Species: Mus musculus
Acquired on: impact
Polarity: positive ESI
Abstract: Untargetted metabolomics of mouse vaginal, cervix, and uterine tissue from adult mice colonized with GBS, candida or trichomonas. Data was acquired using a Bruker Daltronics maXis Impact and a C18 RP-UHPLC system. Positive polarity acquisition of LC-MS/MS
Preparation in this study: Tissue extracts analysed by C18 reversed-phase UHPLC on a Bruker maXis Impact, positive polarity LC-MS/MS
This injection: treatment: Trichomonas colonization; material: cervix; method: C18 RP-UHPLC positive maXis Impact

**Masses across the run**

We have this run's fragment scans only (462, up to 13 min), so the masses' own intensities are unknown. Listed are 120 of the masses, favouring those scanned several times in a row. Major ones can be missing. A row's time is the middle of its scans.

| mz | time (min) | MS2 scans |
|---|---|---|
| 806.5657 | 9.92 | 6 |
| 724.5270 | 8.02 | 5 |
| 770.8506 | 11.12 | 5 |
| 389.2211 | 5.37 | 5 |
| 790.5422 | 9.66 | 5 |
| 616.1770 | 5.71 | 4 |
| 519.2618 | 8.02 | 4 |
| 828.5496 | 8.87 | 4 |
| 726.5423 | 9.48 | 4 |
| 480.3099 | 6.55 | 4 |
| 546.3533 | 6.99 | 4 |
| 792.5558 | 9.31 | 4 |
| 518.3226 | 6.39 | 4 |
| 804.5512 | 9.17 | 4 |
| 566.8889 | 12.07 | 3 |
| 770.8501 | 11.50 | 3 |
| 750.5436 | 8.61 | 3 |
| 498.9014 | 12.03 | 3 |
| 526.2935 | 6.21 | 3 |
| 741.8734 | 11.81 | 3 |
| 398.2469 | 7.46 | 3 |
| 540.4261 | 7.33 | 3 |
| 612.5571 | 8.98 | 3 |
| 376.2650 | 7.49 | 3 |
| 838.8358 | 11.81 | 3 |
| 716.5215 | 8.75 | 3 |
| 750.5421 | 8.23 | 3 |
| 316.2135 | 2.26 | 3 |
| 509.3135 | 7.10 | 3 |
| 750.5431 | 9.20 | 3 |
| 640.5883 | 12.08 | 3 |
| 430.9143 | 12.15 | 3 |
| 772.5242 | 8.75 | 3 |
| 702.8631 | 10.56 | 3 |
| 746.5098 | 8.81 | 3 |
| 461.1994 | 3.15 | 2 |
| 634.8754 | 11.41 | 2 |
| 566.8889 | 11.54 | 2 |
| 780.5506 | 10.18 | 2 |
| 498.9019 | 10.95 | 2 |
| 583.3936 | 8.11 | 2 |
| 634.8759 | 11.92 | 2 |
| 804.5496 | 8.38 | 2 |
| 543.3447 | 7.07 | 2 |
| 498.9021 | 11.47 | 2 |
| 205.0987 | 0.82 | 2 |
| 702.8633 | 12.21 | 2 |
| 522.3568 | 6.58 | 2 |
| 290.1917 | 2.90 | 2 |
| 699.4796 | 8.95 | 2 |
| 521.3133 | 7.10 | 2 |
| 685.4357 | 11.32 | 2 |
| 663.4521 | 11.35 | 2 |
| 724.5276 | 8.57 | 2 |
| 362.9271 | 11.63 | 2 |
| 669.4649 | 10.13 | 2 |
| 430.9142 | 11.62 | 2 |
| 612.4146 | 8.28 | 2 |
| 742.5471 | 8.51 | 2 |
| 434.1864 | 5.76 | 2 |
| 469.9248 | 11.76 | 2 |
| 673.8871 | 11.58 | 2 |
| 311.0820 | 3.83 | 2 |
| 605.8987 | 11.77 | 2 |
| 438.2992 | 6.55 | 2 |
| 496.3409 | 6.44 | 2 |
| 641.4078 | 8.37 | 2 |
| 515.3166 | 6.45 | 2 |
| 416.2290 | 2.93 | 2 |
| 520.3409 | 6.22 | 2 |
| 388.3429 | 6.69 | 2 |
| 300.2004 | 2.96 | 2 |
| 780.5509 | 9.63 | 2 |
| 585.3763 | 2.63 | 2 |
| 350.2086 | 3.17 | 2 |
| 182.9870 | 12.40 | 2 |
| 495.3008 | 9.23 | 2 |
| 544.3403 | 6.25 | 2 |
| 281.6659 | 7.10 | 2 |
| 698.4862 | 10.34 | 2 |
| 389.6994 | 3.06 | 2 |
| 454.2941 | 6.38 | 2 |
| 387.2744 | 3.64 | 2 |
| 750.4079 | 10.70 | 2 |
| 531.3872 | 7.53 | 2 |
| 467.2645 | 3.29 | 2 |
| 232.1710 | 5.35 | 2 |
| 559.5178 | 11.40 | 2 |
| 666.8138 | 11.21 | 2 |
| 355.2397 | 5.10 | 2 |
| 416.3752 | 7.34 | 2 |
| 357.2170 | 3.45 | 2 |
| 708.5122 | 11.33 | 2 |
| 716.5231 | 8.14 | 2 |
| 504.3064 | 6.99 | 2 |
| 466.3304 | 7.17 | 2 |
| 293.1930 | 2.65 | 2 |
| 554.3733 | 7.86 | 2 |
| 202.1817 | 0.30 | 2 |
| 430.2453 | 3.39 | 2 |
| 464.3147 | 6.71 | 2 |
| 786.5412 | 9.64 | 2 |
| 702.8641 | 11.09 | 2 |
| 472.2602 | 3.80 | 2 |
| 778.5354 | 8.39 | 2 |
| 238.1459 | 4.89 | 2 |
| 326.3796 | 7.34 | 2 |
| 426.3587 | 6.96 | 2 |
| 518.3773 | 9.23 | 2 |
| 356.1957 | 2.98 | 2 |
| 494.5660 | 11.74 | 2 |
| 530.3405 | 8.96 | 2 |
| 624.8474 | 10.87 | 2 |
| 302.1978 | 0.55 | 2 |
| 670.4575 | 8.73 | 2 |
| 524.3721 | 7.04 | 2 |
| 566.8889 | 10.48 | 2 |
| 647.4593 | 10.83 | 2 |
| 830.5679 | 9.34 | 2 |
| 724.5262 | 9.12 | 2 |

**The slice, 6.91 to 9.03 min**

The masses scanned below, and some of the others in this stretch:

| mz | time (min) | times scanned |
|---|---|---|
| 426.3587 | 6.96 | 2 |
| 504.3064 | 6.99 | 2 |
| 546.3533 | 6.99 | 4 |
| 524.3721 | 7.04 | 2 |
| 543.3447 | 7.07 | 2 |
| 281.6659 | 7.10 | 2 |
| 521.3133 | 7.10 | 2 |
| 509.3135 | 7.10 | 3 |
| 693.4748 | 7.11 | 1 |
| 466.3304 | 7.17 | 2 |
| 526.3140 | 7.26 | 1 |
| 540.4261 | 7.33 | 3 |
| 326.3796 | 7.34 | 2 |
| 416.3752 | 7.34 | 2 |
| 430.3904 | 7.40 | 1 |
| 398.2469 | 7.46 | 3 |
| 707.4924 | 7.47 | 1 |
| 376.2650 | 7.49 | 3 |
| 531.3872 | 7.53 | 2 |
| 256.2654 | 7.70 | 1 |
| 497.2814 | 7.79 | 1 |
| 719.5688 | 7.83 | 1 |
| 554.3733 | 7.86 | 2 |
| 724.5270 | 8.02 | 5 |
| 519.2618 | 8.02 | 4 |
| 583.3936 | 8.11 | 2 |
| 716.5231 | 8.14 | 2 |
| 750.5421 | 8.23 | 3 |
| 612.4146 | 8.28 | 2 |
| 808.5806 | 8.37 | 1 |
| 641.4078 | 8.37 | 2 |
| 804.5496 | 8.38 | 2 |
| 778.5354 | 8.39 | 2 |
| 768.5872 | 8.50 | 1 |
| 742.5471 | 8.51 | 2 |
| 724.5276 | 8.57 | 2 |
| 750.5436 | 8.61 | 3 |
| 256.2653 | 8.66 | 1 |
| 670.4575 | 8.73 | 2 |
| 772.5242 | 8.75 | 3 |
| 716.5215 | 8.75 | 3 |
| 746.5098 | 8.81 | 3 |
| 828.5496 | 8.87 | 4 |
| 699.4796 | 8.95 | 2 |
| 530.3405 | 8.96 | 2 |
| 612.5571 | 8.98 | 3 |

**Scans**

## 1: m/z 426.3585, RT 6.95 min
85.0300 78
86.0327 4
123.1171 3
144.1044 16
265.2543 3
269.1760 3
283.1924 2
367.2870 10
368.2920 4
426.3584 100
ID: Lipid CAR 18:1 (C25H47NO4, [M+H]+), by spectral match. Double-bond position and branching are not determined.
Peaks:
85.0300 C4H5O2+
144.1044 C7H14NO2+
265.2543 C18H33O+
269.1760 C15H25O4+
283.1924 C16H27O4+
367.2870 C22H39O4+ loss of C3H9N
426.3584 precursor

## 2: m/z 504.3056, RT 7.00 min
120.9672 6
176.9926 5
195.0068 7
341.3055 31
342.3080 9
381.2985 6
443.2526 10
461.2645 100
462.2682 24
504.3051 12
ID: Composition C23H48NNaO7P+; not identified further. A better scan would help confirm this.

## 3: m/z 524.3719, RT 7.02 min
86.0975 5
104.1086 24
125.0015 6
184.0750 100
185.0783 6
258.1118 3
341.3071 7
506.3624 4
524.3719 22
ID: [M+H]+ of LPC 18:0, C26H54NO7P (rule-based lipid annotation). The spectrum gives chain length, not branching or attachment site.
Peaks:
86.0975 C5H12N+
104.1086 C5H14NO+
125.0015 C2H6O4P+
184.0750 C5H15NO4P+
341.3071 C21H41O3+
524.3719 precursor

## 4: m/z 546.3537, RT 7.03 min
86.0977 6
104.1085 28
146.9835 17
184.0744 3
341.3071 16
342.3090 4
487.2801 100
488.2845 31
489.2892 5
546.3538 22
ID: Comes out with scan 3, and the two masses fit one molecule, C26H54NO7P, as [M+H]+ there and [M+Na]+ here. A weak lead: LPC 18:0, C26H54NO7P, [M+Na]+.

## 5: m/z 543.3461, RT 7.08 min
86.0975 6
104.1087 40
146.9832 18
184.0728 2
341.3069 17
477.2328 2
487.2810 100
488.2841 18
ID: A weak lead: LPS 18:0, C24H48NO9P, [M+NH4]+. This ion alone may not settle the call. Estimated probability 0.63.
Peaks:
86.0975 C5H12N+
104.1087 C5H14NO+
341.3069 C21H41O3+
487.2810 C20H44N2O9P+ loss of C4H8

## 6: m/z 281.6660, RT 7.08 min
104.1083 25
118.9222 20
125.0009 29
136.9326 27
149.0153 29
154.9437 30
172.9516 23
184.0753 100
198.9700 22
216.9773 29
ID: Reads as inorganic or metal-containing ion. A better scan would help confirm this. Estimated probability 0.57.

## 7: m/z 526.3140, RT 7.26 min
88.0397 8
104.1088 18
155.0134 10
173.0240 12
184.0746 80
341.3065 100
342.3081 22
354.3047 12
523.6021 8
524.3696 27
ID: A weak lead: LPS 18:0, C24H48NO9P, [M+H]+. Estimated probability 0.57.
Peaks:
88.0397 C3H6NO2+
104.1088 C5H14NO+
184.0746 C5H15NO4P+
341.3065 C21H41O3+
354.3047 C21H40NO3+

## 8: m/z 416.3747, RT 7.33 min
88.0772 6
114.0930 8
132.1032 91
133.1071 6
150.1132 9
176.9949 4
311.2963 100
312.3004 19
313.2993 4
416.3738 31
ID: Tentatively CCCCCCCCCCCCCCCCCC(=O)OCCN(CCO)CCO or a related isomer (C24H49NO4, [M+H]+). Estimated probability 0.63. Likely class: Fatty Acyls.
Peaks:
88.0772 C4H10NO+
114.0930 C6H12NO+
132.1032 C6H14NO2+
150.1132 C6H16NO3+
311.2963 C20H39O2+
416.3738 precursor

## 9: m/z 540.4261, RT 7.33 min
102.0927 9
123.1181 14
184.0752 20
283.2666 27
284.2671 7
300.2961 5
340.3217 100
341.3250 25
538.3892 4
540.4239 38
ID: Composition C31H58NO6+; not identified further. A better scan would help confirm this.

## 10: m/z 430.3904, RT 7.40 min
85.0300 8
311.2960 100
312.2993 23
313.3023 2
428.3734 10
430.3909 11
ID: Tentatively bis(2-hydroxyethyl)-methyl-(2-octadecanoyloxyethyl)azanium, CCCCCCCCCCCCCCCCCC(=O)OCC[N+](C)(CCO)CCO or a related isomer (C25H52NO4, [M]+). Estimated probability 0.61.
Peaks:
85.0300 C4H5O2+
311.2960 C20H39O2+
430.3909 precursor

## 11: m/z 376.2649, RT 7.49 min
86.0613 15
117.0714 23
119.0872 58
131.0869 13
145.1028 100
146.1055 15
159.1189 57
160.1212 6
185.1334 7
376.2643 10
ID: Ion formula probably C26H34NO+. Estimated probability 0.58.
Peaks:
86.0613 C4H8NO+
117.0714 C9H9+
119.0872 C9H11+
131.0869 C10H11+
145.1028 C11H13+
159.1189 C12H15+
185.1334 C14H17+
376.2643 precursor

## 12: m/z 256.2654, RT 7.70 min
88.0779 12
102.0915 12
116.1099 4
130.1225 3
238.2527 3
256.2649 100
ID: Composition C16H34NO+; not identified further. A better scan would help confirm this.

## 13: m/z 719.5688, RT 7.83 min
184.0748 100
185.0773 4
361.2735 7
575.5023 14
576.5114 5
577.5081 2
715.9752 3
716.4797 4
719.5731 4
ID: C39H80N2O7P+; most likely C39H79N2O7P as [M+H]+. No structure assigned. Estimated probability 0.78.
Peaks:
184.0748 C5H15NO4P+
719.5731 precursor

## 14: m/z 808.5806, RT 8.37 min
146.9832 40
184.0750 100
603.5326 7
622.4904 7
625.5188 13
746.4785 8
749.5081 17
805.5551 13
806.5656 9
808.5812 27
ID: A weak lead: PC 38:6, C46H80NO8P, [M+H]+. The selected precursor is its M+2 isotope peak. Estimated probability 0.64.

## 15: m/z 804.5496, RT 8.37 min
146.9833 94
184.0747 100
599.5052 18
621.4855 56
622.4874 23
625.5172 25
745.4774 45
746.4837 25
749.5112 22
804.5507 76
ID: Formula: undetermined. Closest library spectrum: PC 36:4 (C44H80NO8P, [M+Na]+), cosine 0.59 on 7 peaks; too weak to name it. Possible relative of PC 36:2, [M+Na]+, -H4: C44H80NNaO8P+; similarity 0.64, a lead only.

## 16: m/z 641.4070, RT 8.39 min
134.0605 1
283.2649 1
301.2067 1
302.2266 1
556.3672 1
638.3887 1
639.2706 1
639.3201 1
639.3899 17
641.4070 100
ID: Ion formula probably C36H58NaO8+. A better scan would help confirm this.

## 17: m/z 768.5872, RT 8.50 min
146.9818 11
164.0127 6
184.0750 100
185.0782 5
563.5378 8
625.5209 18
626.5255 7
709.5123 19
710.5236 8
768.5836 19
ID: A weak lead: PC O-36:4, C44H82NO7P, [M+H]+. A better scan would help confirm this. Estimated probability 0.62.
Peaks:
164.0127 C4H7NO4P+
184.0750 C5H15NO4P+
710.5236 C40H73NO7P+ loss of C4H10

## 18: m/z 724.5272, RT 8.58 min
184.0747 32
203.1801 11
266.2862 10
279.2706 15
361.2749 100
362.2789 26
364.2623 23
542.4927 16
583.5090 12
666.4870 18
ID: Composition C41H75NO7P+; not identified further.

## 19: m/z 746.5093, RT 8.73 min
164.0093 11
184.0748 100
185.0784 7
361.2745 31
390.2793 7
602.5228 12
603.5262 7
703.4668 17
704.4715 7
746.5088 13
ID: Ion formula probably C41H74NNaO7P+. Estimated probability 0.59.
Peaks:
164.0093 C2H8NNaO4P+
361.2745 C21H38NaO3+
602.5228 C38H68NO4+
703.4668 C38H67NNaO7P+•
746.5088 precursor

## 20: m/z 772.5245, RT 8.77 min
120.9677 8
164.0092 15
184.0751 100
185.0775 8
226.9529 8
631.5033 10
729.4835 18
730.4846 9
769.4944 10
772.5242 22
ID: Ion formula probably C43H76NNaO7P+. This ion alone may not settle the call. Estimated probability 0.88.
Peaks:
164.0092 C2H8NNaO4P+
730.4846 C40H70NNaO7P+ loss of C3H6
772.5242 precursor

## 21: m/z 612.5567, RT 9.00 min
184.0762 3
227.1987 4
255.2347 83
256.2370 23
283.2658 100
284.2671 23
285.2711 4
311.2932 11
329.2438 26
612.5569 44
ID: Candidate ion formulas, none certain: C37H74NO5+ 0.59. If C37H74NO5+: fragment formulas: 283.2658 C18H35O2+, 255.2347 C16H31O2+. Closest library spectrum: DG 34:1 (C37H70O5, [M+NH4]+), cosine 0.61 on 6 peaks; too weak to name it.

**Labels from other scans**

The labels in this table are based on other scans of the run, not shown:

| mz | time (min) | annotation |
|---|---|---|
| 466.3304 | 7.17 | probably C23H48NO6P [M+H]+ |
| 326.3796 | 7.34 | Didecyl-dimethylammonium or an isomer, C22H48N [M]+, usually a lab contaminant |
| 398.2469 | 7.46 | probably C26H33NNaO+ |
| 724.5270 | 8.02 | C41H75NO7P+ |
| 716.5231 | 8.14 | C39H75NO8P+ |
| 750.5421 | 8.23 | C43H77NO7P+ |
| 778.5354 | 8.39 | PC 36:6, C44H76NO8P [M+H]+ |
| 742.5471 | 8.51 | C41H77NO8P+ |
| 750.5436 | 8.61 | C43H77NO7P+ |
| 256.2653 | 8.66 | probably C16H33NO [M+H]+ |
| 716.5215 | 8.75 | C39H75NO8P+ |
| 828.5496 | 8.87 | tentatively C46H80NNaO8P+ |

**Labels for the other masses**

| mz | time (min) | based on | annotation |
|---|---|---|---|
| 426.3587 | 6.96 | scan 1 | putatively CAR 18:1, C25H47NO4 [M+H]+ |
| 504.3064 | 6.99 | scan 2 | probably C23H48NNaO7P+ |
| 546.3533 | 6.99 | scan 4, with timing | probably [M+Na]+ of the molecule that gives 524.3721 (LPC 18:0) |
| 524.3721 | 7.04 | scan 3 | LPC 18:0, C26H54NO7P [M+H]+ |
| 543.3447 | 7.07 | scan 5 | tentatively LPS 18:0, C24H48NO9P [M+NH4]+ |
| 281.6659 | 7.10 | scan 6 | probably an inorganic or metal-containing ion |
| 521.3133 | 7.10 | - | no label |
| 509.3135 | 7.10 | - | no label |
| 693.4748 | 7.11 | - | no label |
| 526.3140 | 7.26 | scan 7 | tentatively LPS 18:0, C24H48NO9P [M+H]+ |
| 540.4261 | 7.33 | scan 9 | probably C31H58NO6+ |
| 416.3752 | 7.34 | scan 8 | tentatively CCCCCCCCCCCCCCCCCC(=O)OCCN(CCO)CCO or an isomer, C24H49NO4 [M+H]+, usually a lab contaminant |
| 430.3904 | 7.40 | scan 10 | tentatively bis(2-hydroxyethyl)-methyl-(2-octadecanoyloxyethyl)azanium or an isomer, C25H52NO4 [M]+, usually a lab contaminant |
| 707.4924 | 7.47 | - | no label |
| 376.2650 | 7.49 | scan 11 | tentatively C26H34NO+ |
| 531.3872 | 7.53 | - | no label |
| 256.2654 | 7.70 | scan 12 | probably C16H34NO+ |
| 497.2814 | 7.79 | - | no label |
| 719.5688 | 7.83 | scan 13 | probably C39H79N2O7P [M+H]+ |
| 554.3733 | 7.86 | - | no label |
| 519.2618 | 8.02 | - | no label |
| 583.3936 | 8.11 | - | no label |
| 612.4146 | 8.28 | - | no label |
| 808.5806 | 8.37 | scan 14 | perhaps an isotope peak of C46H81NO8P+ |
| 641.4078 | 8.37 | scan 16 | tentatively C36H58NaO8+ |
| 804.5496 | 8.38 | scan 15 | no label |
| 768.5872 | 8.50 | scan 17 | tentatively PC O-36:4, C44H82NO7P [M+H]+ |
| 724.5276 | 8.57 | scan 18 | probably C41H75NO7P+ |
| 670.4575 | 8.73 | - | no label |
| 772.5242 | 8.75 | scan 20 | tentatively C43H76NNaO7P+ |
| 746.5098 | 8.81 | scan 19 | tentatively C41H74NNaO7P+ |
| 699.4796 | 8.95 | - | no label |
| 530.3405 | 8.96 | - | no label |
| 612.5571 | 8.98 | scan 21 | no label |

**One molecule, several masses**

- At 7.04 min, 2 masses probably come from one molecule, LPC 18:0 (C26H54NO7P): 524.3721 [M+H]+ and 546.3533 [M+Na]+.